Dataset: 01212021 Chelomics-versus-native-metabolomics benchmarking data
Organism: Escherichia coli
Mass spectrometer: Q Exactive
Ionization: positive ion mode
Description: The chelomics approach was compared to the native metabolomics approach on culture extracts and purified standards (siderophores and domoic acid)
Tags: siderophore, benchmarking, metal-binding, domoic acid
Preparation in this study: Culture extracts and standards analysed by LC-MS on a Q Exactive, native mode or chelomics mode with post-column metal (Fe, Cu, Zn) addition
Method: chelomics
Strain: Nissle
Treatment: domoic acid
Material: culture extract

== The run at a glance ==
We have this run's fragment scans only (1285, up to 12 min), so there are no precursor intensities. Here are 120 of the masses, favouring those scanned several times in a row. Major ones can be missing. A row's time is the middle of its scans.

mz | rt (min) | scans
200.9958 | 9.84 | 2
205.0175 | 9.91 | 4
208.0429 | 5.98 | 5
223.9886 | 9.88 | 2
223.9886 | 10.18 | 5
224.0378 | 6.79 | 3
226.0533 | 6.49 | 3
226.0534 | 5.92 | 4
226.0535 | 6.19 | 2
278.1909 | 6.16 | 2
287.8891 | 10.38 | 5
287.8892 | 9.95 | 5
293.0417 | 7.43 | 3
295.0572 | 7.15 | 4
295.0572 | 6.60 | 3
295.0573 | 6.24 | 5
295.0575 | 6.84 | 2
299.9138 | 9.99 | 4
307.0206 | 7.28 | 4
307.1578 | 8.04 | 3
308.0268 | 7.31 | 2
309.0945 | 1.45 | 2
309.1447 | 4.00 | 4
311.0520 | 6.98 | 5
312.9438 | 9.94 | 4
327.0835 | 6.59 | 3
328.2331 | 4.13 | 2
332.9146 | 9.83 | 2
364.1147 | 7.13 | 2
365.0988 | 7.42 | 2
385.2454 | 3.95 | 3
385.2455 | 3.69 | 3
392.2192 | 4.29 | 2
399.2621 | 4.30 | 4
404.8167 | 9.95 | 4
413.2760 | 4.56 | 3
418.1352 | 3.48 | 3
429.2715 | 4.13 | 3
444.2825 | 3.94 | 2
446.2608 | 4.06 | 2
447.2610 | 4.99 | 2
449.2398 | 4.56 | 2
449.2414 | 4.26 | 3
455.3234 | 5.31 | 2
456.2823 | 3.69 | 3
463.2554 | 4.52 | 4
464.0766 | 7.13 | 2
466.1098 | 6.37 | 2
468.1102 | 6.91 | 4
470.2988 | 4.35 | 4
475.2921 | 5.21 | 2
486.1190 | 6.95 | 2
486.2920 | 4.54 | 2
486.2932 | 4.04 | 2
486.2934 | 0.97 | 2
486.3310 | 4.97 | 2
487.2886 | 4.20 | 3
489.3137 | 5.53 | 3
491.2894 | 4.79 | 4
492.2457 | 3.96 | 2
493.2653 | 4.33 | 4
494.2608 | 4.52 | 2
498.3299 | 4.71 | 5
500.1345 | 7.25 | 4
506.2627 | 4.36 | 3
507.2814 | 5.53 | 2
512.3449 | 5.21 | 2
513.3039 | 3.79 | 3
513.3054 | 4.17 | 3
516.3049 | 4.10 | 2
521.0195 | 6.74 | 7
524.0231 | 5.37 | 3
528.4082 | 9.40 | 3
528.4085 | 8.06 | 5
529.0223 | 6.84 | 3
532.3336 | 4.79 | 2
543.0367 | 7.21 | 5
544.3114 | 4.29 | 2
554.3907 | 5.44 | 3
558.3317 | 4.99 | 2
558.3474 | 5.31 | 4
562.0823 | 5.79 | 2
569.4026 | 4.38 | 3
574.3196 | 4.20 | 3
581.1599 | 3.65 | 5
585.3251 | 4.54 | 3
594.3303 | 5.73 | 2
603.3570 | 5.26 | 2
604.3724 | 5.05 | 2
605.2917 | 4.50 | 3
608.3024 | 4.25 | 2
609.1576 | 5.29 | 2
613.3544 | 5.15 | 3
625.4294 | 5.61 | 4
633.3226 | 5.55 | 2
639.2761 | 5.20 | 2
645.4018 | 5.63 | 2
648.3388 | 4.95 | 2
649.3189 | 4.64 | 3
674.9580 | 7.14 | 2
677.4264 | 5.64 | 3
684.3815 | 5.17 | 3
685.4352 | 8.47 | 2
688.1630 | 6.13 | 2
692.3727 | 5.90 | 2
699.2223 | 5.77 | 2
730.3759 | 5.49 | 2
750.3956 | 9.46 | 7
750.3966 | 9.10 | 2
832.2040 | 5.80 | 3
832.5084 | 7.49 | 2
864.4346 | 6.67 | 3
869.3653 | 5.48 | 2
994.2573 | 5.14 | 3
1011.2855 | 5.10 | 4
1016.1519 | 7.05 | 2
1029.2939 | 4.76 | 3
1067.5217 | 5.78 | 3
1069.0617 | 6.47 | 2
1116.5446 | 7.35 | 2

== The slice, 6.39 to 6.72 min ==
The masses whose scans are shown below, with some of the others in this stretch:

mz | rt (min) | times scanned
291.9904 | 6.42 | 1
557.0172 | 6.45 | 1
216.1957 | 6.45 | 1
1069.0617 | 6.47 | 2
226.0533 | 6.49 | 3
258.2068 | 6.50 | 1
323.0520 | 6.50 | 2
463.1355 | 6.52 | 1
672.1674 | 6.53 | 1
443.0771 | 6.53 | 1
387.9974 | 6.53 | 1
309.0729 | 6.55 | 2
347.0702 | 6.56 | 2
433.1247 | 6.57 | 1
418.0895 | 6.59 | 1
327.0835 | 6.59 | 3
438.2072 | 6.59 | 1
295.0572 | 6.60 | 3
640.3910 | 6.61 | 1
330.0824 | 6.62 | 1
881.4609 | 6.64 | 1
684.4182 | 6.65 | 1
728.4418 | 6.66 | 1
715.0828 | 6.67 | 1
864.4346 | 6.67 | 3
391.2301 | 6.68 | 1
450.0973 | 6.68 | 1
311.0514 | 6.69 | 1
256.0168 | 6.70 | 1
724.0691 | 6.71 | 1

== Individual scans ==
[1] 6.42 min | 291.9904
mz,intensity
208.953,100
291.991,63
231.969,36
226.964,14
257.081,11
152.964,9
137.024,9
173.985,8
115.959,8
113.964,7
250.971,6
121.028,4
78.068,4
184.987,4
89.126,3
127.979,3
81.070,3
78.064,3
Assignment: Likely inorganic or metal-containing ion. (p = 0.80)

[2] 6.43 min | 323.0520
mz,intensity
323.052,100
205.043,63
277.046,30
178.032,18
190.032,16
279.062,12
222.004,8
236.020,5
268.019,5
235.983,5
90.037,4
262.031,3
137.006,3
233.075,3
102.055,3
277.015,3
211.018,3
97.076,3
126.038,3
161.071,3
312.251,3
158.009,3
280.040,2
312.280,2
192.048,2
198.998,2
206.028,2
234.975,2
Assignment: Likely formula C14H14N2O3S2 ([M+H]+, ion C14H15N2O3S2+). (p = 0.98).
Possible structures for C14H14N2O3S2 [M+H]+ (probability): 13% CC1(C(=O)O)CSC(c2csc(-c3ccccc3O)n2)N1 (in silico) | 87% none of these
Peaks: 90.037: C3H8NS+ | 97.076: C5H9N2+ | 102.055: C4H8NO2+ | 126.038: C6H8NS+ | 137.006: C7H5OS+ | 161.071: C9H9N2O+ | 178.032: C9H8NOS+ | 190.032: C10H8NOS+ | 205.043: C10H9N2OS+ | 211.018: C8H7N2O3S+ | 222.004: C10H8NOS2+ | 233.075: C12H13N2OS+ (loss of C2H2O2S) | 235.983: C10H6NO2S2+ (loss of C4H9NO) | 236.020: C11H10NOS2+ (loss of C3H5NO2) | 277.046: C13H13N2OS2+ (loss of CH2O2) | 279.062: C13H15N2OS2+ (loss of CO2) | 323.052: C14H15N2O3S2+ (precursor)

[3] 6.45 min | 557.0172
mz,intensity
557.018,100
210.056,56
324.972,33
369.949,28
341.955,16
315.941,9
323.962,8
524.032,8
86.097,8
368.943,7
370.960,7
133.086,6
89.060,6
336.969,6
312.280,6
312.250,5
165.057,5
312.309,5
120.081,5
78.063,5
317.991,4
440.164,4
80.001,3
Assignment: Likely inorganic or metal-containing ion. (p = 0.80)

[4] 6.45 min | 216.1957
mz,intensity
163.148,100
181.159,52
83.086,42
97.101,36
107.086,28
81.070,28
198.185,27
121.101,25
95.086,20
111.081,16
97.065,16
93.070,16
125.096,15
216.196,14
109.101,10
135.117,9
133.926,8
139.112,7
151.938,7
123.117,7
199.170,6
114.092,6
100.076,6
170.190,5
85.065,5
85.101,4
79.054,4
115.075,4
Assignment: The ion is C12H26NO2+. (p = 1.00).
Peaks: 79.054: C6H7+ | 81.070: C6H9+ | 83.086: C6H11+ | 85.065: C5H9O+ | 85.101: C6H13+ | 93.070: C7H9+ | 95.086: C7H11+ | 97.065: C6H9O+ | 97.101: C7H13+ | 100.076: C5H10NO+ | 107.086: C8H11+ | 109.101: C8H13+ | 111.081: C7H11O+ | 114.092: C6H12NO+ | 115.075: C6H11O2+ | 121.101: C9H13+ | 123.117: C9H15+ | 135.117: C10H15+ | 139.112: C9H15O+ | 163.148: C12H19+ (loss of 2 H2O + NH3) | 170.190: C11H24N+ (loss of CH2O2) | 181.159: C12H21O+ (loss of H2O + NH3) | 198.185: C12H24NO+ (loss of H2O) | 199.170: C12H23O2+ (loss of NH3) | 216.196: C12H26NO2+ (precursor)

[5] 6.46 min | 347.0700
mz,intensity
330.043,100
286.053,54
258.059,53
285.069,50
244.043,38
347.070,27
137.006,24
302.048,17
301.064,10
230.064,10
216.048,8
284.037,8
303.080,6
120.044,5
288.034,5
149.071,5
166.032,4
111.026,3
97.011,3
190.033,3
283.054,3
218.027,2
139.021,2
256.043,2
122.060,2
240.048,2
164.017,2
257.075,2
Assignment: The ion is C16H15N2O5S+. (p = 0.98).
Peaks: 120.044: C7H6NO+ | 137.006: C7H5OS+ | 149.071: C8H9N2O+ | 216.048: C12H10NOS+ | 230.064: C13H12NOS+ | 244.043: C13H10NO2S+ | 258.059: C14H12NO2S+ (loss of C2H3NO3) | 284.037: C15H10NO3S+ (loss of CH5NO2) | 285.069: C15H13N2O2S+ (loss of CH2O3) | 286.053: C15H12NO3S+ (loss of CH3NO2) | 288.034: C14H10NO4S+ (loss of C2H5NO) | 301.064: C15H13N2O3S+ (loss of CH2O2) | 302.048: C15H12NO4S+ (loss of CH3NO) | 303.080: C15H15N2O3S+ (loss of CO2) | 330.043: C16H12NO5S+ (loss of NH3) | 347.070: C16H15N2O5S+ (precursor)

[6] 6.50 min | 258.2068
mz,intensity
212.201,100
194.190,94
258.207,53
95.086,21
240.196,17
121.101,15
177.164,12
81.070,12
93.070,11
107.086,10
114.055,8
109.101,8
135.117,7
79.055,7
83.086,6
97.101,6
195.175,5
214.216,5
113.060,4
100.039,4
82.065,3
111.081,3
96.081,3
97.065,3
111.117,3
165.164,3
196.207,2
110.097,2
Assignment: Likely formula C14H27NO3 ([M+H]+, ion C14H28NO3+). (p = 0.96).
Possible structures for C14H27NO3 [M+H]+ (probability): 13% 2-amino-3-oxotetradecanoic acid, CCCCCCCCCCCC(=O)C(N)C(=O)O | 87% none of these
Peaks: 79.055: C6H7+ | 81.070: C6H9+ | 83.086: C6H11+ | 93.070: C7H9+ | 95.086: C7H11+ | 97.101: C7H13+ | 100.039: C4H6NO2+ | 107.086: C8H11+ | 109.101: C8H13+ | 113.060: C6H9O2+ | 114.055: C5H8NO2+ | 121.101: C9H13+ | 135.117: C10H15+ | 177.164: C13H21+ | 194.190: C13H24N+ (loss of CH2O2 + H2O) | 195.175: C13H23O+ (loss of CH5NO2) | 212.201: C13H26NO+ (loss of CH2O2) | 214.216: C13H28NO+ (loss of CO2) | 240.196: C14H26NO2+ (loss of H2O) | 258.207: C14H28NO3+ (precursor)

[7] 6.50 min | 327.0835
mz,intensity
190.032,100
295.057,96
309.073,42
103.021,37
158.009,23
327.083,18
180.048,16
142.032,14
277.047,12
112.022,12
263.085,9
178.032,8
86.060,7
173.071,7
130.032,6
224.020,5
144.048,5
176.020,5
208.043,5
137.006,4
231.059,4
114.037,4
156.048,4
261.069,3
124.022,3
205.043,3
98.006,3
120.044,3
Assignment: Likely formula C14H18N2O3S2 ([M+H]+, ion C14H19N2O3S2+). (p = 1.00).
Possible structures for C14H18N2O3S2 [M+H]+ (probability): 20% COC(O)C1CSC(C2CSC(c3ccccc3O)=N2)N1 (in silico) | 80% none of these
Peaks: 86.060: C4H8NO+ | 103.021: C4H7OS+ | 112.022: C5H6NS+ | 130.032: C5H8NOS+ | 137.006: C7H5OS+ | 142.032: C6H8NOS+ | 144.048: C6H10NOS+ | 158.009: C6H8NS2+ | 173.071: C10H9N2O+ | 176.020: C6H10NOS2+ | 178.032: C9H8NOS+ | 180.048: C9H10NOS+ | 190.032: C10H8NOS+ | 208.043: C10H10NO2S+ | 224.020: C10H10NOS2+ | 263.085: C13H15N2O2S+ (loss of CH4OS) | 277.047: C13H13N2OS2+ | 295.057: C13H15N2O2S2+ (loss of CH4O) | 309.073: C14H17N2O2S2+ (loss of H2O) | 327.083: C14H19N2O3S2+ (precursor)

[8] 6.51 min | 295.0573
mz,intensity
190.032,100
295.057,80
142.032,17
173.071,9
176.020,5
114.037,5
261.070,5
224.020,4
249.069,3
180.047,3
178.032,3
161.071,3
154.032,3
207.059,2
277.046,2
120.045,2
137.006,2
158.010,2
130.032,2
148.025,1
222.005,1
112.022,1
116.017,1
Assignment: The ion is C13H15N2O2S2+. Possibly formed in the source. (p = 0.99).
Peaks: 114.037: C5H8NS+ | 142.032: C6H8NOS+ | 173.071: C10H9N2O+ | 176.020: C6H10NOS2+ | 190.032: C10H8NOS+ | 261.070: C13H13N2O2S+ (loss of H2S) | 295.057: C13H15N2O2S2+ (precursor)

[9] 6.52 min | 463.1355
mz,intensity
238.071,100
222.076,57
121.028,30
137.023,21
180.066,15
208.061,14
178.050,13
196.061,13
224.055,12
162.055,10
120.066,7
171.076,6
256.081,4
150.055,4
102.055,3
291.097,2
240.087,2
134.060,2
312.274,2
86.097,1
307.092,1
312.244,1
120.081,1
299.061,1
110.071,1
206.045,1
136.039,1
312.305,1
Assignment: Low-mass fragments fit 171.076 C7H11N2O3+, 120.066 C4H10NO3+. Formula candidates: C21H23N2O10+ 0.43. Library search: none.

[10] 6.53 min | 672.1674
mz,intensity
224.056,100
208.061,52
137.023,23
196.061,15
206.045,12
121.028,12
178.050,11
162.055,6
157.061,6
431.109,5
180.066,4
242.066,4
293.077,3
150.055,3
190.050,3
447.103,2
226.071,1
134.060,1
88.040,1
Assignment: Likely formula C30H29N3O15 ([M+H]+, ion C30H30N3O15+). (p = 0.96).
Possible structures for C30H29N3O15 [M+H]+ (probability): 10% O=C(NC1COC(=O)C(NC(=O)c2cccc(O)c2O)COC(=O)C(NC(O)c2cccc(O)c2O)COC1=O)c1cccc(O)c1O | 6% O=C(NC(CO)C(=O)OCC(NC(=O)c1cccc(O)c1O)C(=O)OCC(NC(=O)c1cccc(O)c1O)C(=O)O)c1ccccc1O (in silico) | 4% O=C(NC(COC(=O)C(CO)NC(=O)c1cccc(O)c1O)C(=O)OCC(NC(=O)c1cccc(O)c1O)C(=O)O)c1ccccc1O (in silico) | 80% none of these
Peaks: 121.028: C7H5O2+ | 137.023: C7H5O3+ | 157.061: C6H9N2O3+ | 162.055: C9H8NO2+ | 178.050: C9H8NO3+ | 180.066: C9H10NO3+ | 196.061: C9H10NO4+ | 206.045: C10H8NO4+ | 208.061: C10H10NO4+ | 224.056: C10H10NO5+ | 431.109: C20H19N2O9+

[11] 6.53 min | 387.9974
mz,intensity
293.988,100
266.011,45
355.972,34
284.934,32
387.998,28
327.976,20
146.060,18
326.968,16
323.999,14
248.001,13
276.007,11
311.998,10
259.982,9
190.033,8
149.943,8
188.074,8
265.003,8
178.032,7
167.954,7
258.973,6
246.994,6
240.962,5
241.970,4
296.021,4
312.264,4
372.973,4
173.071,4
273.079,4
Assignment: Likely metal adduct ion. (p = 0.51)

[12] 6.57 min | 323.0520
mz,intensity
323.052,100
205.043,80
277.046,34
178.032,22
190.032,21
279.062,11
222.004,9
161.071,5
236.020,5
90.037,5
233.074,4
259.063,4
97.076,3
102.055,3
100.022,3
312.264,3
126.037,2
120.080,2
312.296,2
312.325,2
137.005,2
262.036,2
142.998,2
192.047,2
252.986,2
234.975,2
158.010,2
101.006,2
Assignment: The ion is C14H15N2O3S2+. (p = 0.99).
Peaks: 90.037: C3H8NS+ | 161.071: C9H9N2O+ | 178.032: C9H8NOS+ | 190.032: C10H8NOS+ | 205.043: C10H9N2OS+ | 222.004: C10H8NOS2+ | 233.074: C12H13N2OS+ (loss of C2H2O2S) | 236.020: C11H10NOS2+ (loss of C3H5NO2) | 277.046: C13H13N2OS2+ (loss of CH2O2) | 279.062: C13H15N2OS2+ (loss of CO2) | 323.052: C14H15N2O3S2+ (precursor)

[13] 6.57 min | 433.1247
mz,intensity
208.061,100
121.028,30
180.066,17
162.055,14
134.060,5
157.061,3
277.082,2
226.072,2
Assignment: Likely formula C20H20N2O9 ([M+H]+, ion C20H21N2O9+). (p = 0.97).
Possible structures for C20H20N2O9 [M+H]+ (probability): 20% O=C(NC(COC(=O)C(CO)NC(=O)c1ccccc1O)C(=O)O)c1ccccc1O (in silico) | 80% none of these
Peaks: 121.028: C7H5O2+ | 134.060: C8H8NO+ | 162.055: C9H8NO2+ | 180.066: C9H10NO3+ | 208.061: C10H10NO4+

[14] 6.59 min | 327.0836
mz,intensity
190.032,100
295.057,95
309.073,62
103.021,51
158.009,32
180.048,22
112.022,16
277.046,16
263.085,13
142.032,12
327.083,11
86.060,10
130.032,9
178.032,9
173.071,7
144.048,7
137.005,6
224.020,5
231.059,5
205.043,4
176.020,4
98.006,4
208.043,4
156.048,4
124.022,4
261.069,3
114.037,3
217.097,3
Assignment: Likely formula C14H18N2O3S2 ([M+H]+, ion C14H19N2O3S2+). (p = 1.00).
Possible structures for C14H18N2O3S2 [M+H]+ (probability): 20% COC(O)C1CSC(C2CSC(c3ccccc3O)=N2)N1 (in silico) | 80% none of these
Peaks: 86.060: C4H8NO+ | 98.006: C4H4NS+ | 103.021: C4H7OS+ | 112.022: C5H6NS+ | 130.032: C5H8NOS+ | 137.005: C7H5OS+ | 142.032: C6H8NOS+ | 144.048: C6H10NOS+ | 158.009: C6H8NS2+ | 173.071: C10H9N2O+ | 176.020: C6H10NOS2+ | 178.032: C9H8NOS+ | 180.048: C9H10NOS+ | 190.032: C10H8NOS+ | 205.043: C10H9N2OS+ | 224.020: C10H10NOS2+ | 231.059: C12H11N2OS+ | 263.085: C13H15N2O2S+ (loss of CH4OS) | 277.046: C13H13N2OS2+ | 295.057: C13H15N2O2S2+ (loss of CH4O) | 309.073: C14H17N2O2S2+ (loss of H2O) | 327.083: C14H19N2O3S2+ (precursor)

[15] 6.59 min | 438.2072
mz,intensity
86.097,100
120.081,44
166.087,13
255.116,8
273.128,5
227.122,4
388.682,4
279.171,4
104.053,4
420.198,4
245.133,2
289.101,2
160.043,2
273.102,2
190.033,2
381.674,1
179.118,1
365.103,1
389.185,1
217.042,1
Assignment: C21H31N3O5S, seen as [M+H]+. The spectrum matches 2-[(2R)-2-[(2R)-2-formamido-4-(methylsulfanyl)butanamido]-4-methylpentanamido]-3-phenylpropanoic acid, CSCCC(NC=O)C(=O)NC(CC(C)C)C(=O)NC(Cc1ccccc1)C(=O)O (MSI level 2). Isomers are not excluded.
Peaks: 86.097: C5H12N+ | 104.053: C4H10NS+ | 120.081: C8H10N+ | 160.043: C6H10NO2S+ | 166.087: C9H12NO2+ | 179.118: C10H15N2O+ | 227.122: C11H19N2OS+ | 255.116: C12H19N2O2S+ | 279.171: C15H23N2O3+ | 420.198: C21H30N3O4S+ (loss of H2O)

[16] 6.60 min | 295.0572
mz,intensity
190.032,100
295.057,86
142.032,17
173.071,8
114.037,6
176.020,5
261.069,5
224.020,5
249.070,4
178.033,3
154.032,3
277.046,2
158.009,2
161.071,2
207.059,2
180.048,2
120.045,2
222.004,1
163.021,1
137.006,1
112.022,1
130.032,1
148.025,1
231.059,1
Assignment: The ion is C13H15N2O2S2+. Possibly formed in the source. (p = 0.99).
Peaks: 114.037: C5H8NS+ | 142.032: C6H8NOS+ | 173.071: C10H9N2O+ | 176.020: C6H10NOS2+ | 190.032: C10H8NOS+ | 224.020: C10H10NOS2+ (loss of C3H5NO) | 261.069: C13H13N2O2S+ (loss of H2S) | 295.057: C13H15N2O2S2+ (precursor)

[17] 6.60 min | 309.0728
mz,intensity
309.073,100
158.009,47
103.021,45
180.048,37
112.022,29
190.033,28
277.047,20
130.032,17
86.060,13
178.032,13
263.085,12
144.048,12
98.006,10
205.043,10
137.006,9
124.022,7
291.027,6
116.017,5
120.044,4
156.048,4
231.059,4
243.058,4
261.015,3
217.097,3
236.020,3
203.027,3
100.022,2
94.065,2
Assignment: Appears at about the same time as scan 7, and the two masses fit one molecule, C14H18N2O3S2, as [M+H]+ there and [M+H-H2O]+ here. So this ion is probably C14H17N2O2S2+.
Peaks: 86.060: C4H8NO+ | 94.065: C6H8N+ | 98.006: C4H4NS+ | 100.022: C4H6NS+ | 103.021: C4H7OS+ | 112.022: C5H6NS+ | 116.017: C4H6NOS+ | 120.044: C7H6NO+ | 124.022: C6H6NS+ | 130.032: C5H8NOS+ | 137.006: C7H5OS+ | 144.048: C6H10NOS+ | 156.048: C7H10NOS+ | 158.009: C6H8NS2+ | 178.032: C9H8NOS+ | 180.048: C9H10NOS+ | 190.033: C10H8NOS+ | 203.027: C10H7N2OS+ | 205.043: C10H9N2OS+ | 217.097: C12H13N2O2+ (loss of C2H4S2) | 231.059: C12H11N2OS+ (loss of C2H6OS) | 236.020: C11H10NOS2+ (loss of C3H7NO) | 243.058: C13H11N2OS+ | 261.015: C12H9N2OS2+ | 263.085: C13H15N2O2S+ (loss of CH2S) | 277.047: C13H13N2OS2+ (loss of CH4O) | 309.073: C14H17N2O2S2+ (precursor)

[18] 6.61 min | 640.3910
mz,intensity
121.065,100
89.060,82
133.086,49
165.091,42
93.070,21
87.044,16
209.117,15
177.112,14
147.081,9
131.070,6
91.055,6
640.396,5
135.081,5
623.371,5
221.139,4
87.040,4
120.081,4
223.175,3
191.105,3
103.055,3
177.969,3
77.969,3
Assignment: Likely OCCOCCOCCOCCOCCOCCOCCOCCOCCOCCOCCOCCOc1ccccc1 (C30H54O13, [M+NH4]+). (p = 0.75).
Possible structures for C30H54O13 [M+NH4]+ (probability): 75% OCCOCCOCCOCCOCCOCCOCCOCCOCCOCCOCCOCCOc1ccccc1 | 25% none of these
Peaks: 87.044: C4H7O2+ | 89.060: C4H9O2+ (*CCOCCO) | 91.055: C7H7+ | 93.070: C7H9+ | 121.065: C8H9O+ (*CCOc1ccccc1) | 131.070: C6H11O3+ | 133.086: C6H13O3+ (*CCOCCOCCO) | 135.081: C9H11O+ | 147.081: C10H11O+ | 165.091: C10H13O2+ (*CCOCCOc1ccccc1) | 177.112: C8H17O4+ (*CCOCCOCCOCCO) | 209.117: C12H17O3+ (*CCOCCOCCOc1ccccc1) | 221.139: C10H21O5+ (*CCOCCOCCOCCOCCO) | 640.396: C30H58NO13+ (precursor)

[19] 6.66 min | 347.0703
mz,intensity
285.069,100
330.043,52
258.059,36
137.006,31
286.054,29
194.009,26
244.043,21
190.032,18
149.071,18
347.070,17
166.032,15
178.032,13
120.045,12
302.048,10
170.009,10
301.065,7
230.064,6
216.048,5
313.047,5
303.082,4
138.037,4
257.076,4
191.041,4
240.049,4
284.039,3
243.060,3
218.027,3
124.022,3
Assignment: The ion is C16H15N2O5S+. (p = 0.98).
Peaks: 120.045: C7H6NO+ | 137.006: C7H5OS+ | 138.037: C7H8NS+ | 149.071: C8H9N2O+ | 166.032: C8H8NOS+ | 170.009: C6H4NO5+ | 178.032: C9H8NOS+ | 190.032: C10H8NOS+ | 216.048: C12H10NOS+ | 230.064: C13H12NOS+ | 244.043: C13H10NO2S+ | 257.076: C14H13N2OS+ (loss of C2H2O4) | 258.059: C14H12NO2S+ (loss of C2H3NO3) | 285.069: C15H13N2O2S+ (loss of CH2O3) | 286.054: C15H12NO3S+ (loss of CH3NO2) | 301.065: C15H13N2O3S+ (loss of CH2O2) | 302.048: C15H12NO4S+ (loss of CH3NO) | 303.082: C15H15N2O3S+ (loss of CO2) | 330.043: C16H12NO5S+ (loss of NH3) | 347.070: C16H15N2O5S+ (precursor)

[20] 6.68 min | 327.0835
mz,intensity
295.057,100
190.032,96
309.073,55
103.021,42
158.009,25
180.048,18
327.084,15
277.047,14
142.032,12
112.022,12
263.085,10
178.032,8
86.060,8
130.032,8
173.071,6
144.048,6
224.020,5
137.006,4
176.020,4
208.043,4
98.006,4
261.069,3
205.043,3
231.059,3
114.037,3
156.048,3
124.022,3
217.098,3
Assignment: Likely formula C14H18N2O3S2 ([M+H]+, ion C14H19N2O3S2+). (p = 1.00).
Possible structures for C14H18N2O3S2 [M+H]+ (probability): 20% COC(O)C1CSC(C2CSC(c3ccccc3O)=N2)N1 (in silico) | 80% none of these
Peaks: 86.060: C4H8NO+ | 103.021: C4H7OS+ | 112.022: C5H6NS+ | 130.032: C5H8NOS+ | 137.006: C7H5OS+ | 142.032: C6H8NOS+ | 144.048: C6H10NOS+ | 158.009: C6H8NS2+ | 173.071: C10H9N2O+ | 176.020: C6H10NOS2+ | 178.032: C9H8NOS+ | 180.048: C9H10NOS+ | 190.032: C10H8NOS+ | 224.020: C10H10NOS2+ | 263.085: C13H15N2O2S+ (loss of CH4OS) | 277.047: C13H13N2OS2+ | 295.057: C13H15N2O2S2+ (loss of CH4O) | 309.073: C14H17N2O2S2+ (loss of H2O) | 327.084: C14H19N2O3S2+ (precursor)

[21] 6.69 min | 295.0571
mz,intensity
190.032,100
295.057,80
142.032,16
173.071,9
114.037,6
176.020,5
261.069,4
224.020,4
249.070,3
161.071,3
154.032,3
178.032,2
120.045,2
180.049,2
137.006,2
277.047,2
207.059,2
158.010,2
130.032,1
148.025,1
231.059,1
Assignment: The ion is C13H15N2O2S2+. Possibly formed in the source. (p = 0.99).
Peaks: 114.037: C5H8NS+ | 142.032: C6H8NOS+ | 173.071: C10H9N2O+ | 176.020: C6H10NOS2+ | 190.032: C10H8NOS+ | 295.057: C13H15N2O2S2+ (precursor)

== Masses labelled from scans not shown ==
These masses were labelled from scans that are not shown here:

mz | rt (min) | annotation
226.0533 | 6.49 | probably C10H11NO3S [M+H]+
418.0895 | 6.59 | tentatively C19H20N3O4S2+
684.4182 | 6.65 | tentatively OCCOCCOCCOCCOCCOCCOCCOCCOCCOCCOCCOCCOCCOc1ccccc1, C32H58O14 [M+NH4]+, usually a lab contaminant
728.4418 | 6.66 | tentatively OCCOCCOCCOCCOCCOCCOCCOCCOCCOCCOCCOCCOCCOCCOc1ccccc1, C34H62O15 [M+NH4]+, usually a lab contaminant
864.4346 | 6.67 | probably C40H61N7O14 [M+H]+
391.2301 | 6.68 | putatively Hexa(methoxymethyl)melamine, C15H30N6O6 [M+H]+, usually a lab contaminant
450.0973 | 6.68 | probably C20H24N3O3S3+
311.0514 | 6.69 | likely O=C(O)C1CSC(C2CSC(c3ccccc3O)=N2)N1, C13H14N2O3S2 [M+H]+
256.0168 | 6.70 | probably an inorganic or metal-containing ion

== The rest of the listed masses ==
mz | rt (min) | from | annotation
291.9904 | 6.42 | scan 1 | probably an inorganic or metal-containing ion
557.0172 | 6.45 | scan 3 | probably an inorganic or metal-containing ion
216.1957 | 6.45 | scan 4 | C12H26NO2+
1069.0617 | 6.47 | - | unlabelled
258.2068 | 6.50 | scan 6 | probably C14H27NO3 [M+H]+
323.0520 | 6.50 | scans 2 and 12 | probably C14H14N2O3S2 [M+H]+
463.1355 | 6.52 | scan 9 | unlabelled
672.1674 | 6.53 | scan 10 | probably C30H29N3O15 [M+H]+
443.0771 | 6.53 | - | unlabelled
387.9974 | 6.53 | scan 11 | probably a metal adduct ion
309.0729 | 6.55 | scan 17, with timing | probably [M+H-H2O]+ of the molecule that gives 327.0835 (C14H18N2O3S2)
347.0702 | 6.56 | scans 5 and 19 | C16H15N2O5S+
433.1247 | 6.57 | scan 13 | probably C20H20N2O9 [M+H]+
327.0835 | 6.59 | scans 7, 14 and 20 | probably C14H18N2O3S2 [M+H]+
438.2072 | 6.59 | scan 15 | putatively 2-[(2R)-2-[(2R)-2-formamido-4-(methylsulfanyl)butanamido]-4-methylpentanamido]-3-phenylpropanoic acid or an isomer, C21H31N3O5S [M+H]+
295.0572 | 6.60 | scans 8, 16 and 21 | C13H15N2O2S2+
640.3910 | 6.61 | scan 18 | likely OCCOCCOCCOCCOCCOCCOCCOCCOCCOCCOCCOCCOc1ccccc1, C30H54O13 [M+NH4]+, usually a lab contaminant
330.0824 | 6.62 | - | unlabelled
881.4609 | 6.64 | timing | probably [M+NH4]+ of the molecule that gives 864.4346 (C40H61N7O14)
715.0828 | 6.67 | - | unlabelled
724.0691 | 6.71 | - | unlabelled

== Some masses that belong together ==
- At 6.59 min, 2 masses probably come from one molecule, C14H18N2O3S2: 327.0835 [M+H]+ and 309.0729 [M+H-H2O]+.
- At 6.67 min, 2 masses probably come from one molecule, C40H61N7O14: 864.4346 [M+H]+ and 881.4609 [M+NH4]+.